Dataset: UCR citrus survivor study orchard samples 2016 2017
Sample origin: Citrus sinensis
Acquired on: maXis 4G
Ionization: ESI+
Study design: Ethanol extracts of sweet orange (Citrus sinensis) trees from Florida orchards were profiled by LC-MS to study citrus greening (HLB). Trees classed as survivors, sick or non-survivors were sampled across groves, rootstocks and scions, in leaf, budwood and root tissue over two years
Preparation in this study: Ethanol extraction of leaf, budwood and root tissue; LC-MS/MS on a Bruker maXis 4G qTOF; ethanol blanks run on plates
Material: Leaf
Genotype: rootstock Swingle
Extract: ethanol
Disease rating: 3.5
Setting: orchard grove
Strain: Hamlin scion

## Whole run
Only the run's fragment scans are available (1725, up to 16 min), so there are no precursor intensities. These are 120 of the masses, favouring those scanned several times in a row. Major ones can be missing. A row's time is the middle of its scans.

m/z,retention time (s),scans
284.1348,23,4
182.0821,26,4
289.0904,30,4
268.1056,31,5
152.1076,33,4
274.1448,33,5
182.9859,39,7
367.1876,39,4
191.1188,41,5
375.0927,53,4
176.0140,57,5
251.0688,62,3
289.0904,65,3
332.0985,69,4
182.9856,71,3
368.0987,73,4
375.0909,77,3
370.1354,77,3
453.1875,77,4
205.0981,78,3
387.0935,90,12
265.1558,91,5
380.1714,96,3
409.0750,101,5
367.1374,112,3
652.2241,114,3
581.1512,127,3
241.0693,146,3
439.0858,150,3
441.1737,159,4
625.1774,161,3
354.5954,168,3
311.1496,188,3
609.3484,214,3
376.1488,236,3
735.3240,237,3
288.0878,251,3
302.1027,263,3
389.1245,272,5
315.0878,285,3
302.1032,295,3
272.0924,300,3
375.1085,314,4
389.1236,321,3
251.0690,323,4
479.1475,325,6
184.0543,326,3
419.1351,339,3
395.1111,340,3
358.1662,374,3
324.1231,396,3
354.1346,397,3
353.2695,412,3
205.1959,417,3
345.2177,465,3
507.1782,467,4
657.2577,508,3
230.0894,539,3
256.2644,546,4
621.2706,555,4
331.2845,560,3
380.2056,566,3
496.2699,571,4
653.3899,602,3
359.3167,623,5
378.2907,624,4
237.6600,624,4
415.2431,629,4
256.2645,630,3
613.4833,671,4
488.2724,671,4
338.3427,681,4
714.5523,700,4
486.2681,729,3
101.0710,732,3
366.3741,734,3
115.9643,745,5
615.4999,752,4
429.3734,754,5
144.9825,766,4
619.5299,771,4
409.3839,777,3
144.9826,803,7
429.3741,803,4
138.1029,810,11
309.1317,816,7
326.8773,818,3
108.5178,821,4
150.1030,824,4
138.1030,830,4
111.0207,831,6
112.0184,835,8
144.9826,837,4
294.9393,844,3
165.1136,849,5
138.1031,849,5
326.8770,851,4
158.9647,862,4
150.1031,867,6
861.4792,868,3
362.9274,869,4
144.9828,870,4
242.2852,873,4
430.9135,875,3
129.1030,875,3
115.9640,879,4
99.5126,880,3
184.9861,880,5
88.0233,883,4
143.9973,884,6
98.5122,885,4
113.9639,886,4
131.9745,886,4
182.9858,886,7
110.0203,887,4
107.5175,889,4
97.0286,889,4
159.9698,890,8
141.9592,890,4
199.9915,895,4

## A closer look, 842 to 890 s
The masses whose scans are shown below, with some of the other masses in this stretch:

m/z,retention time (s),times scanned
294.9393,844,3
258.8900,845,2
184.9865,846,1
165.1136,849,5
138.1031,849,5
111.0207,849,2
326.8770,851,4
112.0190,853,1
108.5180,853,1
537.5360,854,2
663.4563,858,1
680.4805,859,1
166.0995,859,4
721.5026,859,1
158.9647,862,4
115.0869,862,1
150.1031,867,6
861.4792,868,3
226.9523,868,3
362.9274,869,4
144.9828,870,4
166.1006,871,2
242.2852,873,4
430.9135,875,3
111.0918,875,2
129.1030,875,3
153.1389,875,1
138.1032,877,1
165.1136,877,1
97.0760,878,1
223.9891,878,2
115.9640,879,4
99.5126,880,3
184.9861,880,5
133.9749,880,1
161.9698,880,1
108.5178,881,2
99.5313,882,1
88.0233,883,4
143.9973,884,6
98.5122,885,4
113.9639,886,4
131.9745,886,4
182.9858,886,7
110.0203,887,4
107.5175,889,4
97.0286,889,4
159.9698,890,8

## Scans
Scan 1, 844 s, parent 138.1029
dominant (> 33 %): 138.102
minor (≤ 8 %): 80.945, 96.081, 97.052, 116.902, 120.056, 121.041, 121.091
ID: The ion is C7H12N3+. A better scan would help confirm this.

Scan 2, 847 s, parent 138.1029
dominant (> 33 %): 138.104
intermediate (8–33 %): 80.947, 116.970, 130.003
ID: Ion formula probably C7H12N3+.

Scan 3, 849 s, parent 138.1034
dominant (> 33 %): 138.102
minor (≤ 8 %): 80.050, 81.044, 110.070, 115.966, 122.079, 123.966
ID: Ion formula probably C7H12N3+. A better scan would help confirm this.

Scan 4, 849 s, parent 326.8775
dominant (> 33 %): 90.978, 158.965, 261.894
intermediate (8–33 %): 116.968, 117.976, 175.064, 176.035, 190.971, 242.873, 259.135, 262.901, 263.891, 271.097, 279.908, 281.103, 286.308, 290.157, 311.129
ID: Probably not a sample metabolite as such: salt cluster ion, C2H4O4Cl2F3Na3K+. A better scan would help confirm this. Confidence 0.93.

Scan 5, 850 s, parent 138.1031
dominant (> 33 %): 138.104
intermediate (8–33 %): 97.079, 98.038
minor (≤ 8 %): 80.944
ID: Ion formula probably C7H12N3+. A better scan would help confirm this.

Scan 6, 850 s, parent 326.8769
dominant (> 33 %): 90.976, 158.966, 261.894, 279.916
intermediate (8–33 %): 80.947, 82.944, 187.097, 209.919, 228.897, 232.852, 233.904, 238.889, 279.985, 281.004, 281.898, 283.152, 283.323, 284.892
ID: Probably not a sample metabolite as such: salt cluster ion, C2H4O4Cl2F3Na3K+. A better scan would help confirm this. Confidence 0.93.

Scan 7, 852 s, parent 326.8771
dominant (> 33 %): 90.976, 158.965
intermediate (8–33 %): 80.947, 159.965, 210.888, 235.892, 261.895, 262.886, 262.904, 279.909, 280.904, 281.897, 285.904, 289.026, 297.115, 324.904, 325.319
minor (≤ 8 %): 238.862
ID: Probably not a sample metabolite as such: salt cluster ion, C2H4O4Cl2F3Na3K+. A better scan would help confirm this. Confidence 0.93.

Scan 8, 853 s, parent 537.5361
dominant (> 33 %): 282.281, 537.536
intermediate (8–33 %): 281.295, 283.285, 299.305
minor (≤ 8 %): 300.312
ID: [M+H]+ of C34H68N2O2; a weak lead is N-[2-(hexadecanoylamino)ethyl]hexadecanamide, CCCCCCCCCCCCCCCC(=O)NCCNC(=O)CCCCCCCCCCCCCCC or something close to it. Confidence 0.68. Class: Fatty Acyls.
Peak assignments:
  m/z 281.295 C18H37N2+
  m/z 282.281 C18H36NO+
  m/z 299.305 C18H39N2O+
  m/z 537.536 C34H69N2O2+ precursor

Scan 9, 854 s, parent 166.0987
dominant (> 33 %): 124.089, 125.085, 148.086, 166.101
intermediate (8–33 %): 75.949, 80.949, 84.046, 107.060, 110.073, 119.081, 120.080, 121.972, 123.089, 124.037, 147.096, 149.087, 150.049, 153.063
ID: Ion formula probably C8H12N3O+. A better scan would help confirm this.

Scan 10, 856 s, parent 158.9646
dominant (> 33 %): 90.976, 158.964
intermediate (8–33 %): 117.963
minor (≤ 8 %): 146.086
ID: Reads as salt cluster ion. A better scan would help confirm this. Confidence 0.94.

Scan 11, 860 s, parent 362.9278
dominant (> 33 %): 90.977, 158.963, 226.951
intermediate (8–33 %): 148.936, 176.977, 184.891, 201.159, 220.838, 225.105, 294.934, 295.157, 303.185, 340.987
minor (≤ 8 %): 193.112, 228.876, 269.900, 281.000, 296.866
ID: Reads as salt cluster ion. Confidence 0.80.

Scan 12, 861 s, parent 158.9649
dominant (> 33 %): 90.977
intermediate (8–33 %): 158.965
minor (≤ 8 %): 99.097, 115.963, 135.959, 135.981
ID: Reads as salt cluster ion. A better scan would help confirm this. Confidence 0.95.

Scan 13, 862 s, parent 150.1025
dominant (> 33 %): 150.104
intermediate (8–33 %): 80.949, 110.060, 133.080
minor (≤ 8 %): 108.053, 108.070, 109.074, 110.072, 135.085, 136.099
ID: The ion is C8H12N3+. A better scan would help confirm this.

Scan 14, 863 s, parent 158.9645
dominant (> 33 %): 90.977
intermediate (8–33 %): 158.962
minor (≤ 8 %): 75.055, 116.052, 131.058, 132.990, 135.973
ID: Reads as salt cluster ion. A better scan would help confirm this. Confidence 0.95.

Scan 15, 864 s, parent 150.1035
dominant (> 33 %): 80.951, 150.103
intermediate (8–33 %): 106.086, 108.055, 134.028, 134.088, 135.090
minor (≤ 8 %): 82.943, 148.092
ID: Ion formula probably C8H12N3+. A better scan would help confirm this.

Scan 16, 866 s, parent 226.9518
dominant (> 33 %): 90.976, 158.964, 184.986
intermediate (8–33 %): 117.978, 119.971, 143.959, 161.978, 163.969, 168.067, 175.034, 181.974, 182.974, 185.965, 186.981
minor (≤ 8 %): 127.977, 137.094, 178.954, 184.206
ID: Reads as salt cluster ion. A better scan would help confirm this. Confidence 0.78.

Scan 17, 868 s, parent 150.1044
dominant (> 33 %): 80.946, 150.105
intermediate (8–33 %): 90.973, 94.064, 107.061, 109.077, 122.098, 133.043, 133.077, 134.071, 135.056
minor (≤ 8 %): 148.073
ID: Mass differences fit NH3 to 133.077. Low-mass fragments fit 122.098 C8H12N+, 109.077 C6H9N2+.

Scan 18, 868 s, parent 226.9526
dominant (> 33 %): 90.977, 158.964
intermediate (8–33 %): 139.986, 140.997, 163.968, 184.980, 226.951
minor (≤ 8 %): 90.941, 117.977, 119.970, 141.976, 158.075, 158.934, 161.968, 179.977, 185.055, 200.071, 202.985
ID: Reads as salt cluster ion. Confidence 0.80.

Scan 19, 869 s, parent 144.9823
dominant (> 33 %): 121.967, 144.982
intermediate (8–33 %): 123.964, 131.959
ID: Reads as inorganic or metal-containing ion. Confidence 0.80.

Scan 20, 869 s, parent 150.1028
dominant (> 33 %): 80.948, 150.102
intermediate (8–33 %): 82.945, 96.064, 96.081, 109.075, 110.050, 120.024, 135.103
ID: Ion formula probably C8H12N3+. A better scan would help confirm this.

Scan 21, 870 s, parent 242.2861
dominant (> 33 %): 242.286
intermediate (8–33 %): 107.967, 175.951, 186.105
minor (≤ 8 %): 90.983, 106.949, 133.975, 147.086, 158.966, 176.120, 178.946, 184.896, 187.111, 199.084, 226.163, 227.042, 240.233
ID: Ion formula probably C16H36N+. A better scan would help confirm this.

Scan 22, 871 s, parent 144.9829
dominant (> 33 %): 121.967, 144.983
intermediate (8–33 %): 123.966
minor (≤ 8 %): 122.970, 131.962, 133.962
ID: Reads as inorganic or metal-containing ion. A better scan would help confirm this. Confidence 0.74.

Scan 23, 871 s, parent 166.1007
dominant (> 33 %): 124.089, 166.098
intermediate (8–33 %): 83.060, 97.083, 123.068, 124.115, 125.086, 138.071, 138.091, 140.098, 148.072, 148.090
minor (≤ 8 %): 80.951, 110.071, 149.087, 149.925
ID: Mass differences fit H2O to 148.090, C2H4 to 138.071, C2H2O to 124.089.

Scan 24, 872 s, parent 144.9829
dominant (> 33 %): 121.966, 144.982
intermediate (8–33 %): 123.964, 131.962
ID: Reads as inorganic or metal-containing ion. A better scan would help confirm this. Confidence 0.76.

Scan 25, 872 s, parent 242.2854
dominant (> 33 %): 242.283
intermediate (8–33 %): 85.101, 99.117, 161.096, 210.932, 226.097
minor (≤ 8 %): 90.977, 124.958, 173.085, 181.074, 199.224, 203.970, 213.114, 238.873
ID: Ion formula probably C16H36N+.

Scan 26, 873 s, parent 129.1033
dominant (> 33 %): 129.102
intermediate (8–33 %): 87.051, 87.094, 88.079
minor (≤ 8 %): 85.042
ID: Ion formula probably C6H13N2O+. A better scan would help confirm this.

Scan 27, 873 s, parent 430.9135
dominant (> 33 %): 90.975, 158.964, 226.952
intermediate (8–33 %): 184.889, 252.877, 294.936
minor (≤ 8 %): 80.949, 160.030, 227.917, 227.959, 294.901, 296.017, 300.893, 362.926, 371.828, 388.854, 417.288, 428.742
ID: Reads as salt cluster ion. Confidence 0.80.

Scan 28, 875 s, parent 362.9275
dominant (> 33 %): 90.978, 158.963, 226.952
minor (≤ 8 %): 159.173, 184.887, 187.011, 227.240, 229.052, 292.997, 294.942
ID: Reads as salt cluster ion. Confidence 0.80.

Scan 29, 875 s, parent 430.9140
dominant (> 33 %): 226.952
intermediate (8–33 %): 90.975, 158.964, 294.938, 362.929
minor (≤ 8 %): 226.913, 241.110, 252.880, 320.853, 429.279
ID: Reads as salt cluster ion. Confidence 0.80.

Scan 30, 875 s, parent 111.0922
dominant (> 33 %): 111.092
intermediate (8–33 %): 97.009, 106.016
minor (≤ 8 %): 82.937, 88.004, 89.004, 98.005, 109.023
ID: Ion formula probably C6H11N2+. A better scan would help confirm this.

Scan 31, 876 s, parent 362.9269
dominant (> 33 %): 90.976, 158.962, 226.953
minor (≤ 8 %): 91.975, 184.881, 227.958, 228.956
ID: Reads as salt cluster ion. Confidence 0.80.

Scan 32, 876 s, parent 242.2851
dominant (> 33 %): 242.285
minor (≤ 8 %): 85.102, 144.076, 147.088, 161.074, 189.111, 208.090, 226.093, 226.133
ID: Ion formula probably C16H36N+.

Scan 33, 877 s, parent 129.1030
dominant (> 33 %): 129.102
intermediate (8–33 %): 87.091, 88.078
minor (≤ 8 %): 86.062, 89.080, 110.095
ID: The ion is C6H13N2O+. A better scan would help confirm this. Confidence 0.95.
Peak assignments:
  m/z 87.091 C4H11N2+ (loss of C2H2O)
  m/z 129.102 C6H13N2O+ precursor

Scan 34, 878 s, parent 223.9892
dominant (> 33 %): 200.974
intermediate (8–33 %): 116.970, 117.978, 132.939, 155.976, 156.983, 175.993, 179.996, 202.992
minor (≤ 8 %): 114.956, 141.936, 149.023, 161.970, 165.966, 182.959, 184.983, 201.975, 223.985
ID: Reads as inorganic or metal-containing ion. Confidence 0.80.

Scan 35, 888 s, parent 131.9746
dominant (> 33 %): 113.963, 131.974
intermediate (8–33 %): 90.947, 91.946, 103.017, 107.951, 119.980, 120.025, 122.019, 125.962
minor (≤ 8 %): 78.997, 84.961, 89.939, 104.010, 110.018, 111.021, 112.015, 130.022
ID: Probably not a sample metabolite as such: iron adduct ion, FeC2H6NO2+. A better scan would help confirm this. Confidence 0.95.

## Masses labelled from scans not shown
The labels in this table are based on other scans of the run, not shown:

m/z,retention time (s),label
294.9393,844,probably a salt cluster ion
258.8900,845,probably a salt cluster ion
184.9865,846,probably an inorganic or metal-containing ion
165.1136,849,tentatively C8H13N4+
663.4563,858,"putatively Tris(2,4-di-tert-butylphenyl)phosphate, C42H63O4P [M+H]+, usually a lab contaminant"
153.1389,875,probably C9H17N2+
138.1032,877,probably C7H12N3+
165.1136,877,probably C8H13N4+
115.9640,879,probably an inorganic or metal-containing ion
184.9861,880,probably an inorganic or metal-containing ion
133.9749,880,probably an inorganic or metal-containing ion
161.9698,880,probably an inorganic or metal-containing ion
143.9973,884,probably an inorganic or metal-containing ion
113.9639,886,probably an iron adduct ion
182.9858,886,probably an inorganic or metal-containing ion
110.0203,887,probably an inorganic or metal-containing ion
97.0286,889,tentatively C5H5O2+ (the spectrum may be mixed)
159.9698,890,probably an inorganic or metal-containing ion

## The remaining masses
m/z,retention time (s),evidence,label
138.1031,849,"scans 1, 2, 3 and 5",probably C7H12N3+
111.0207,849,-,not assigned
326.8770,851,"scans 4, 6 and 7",probably a salt cluster ion
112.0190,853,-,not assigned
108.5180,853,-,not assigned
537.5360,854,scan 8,"tentatively N-[2-(hexadecanoylamino)ethyl]hexadecanamide or an isomer, C34H68N2O2 [M+H]+, usually a lab contaminant"
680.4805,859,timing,"probably [M+NH4]+ of the molecule that gives 663.4563 (putatively Tris(2,4-di-tert-butylphenyl)phosphate), usually a lab contaminant"
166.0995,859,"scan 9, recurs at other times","tentatively C8H12N3O+ (perhaps background, or a peak's tail)"
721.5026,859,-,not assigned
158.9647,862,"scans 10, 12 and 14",probably a salt cluster ion
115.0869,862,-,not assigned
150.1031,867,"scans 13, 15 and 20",probably C8H12N3+
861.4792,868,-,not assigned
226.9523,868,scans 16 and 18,probably a salt cluster ion
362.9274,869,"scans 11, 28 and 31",probably a salt cluster ion
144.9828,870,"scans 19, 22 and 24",probably an inorganic or metal-containing ion
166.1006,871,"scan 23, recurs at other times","not assigned (perhaps background, or a peak's tail)"
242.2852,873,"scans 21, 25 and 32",tentatively C16H36N+
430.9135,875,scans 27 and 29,probably a salt cluster ion
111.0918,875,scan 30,tentatively C6H11N2+
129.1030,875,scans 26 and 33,tentatively C6H13N2O+
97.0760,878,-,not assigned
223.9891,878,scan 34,probably an inorganic or metal-containing ion
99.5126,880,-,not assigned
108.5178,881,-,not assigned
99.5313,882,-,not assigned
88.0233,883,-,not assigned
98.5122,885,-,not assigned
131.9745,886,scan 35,probably an iron adduct ion
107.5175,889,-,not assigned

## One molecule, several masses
- At 858 s, 2 masses probably come from one molecule, putatively Tris(2,4-di-tert-butylphenyl)phosphate (C42H63O4P), usually a lab contaminant: 663.4563 [M+H]+ and 680.4805 [M+NH4]+.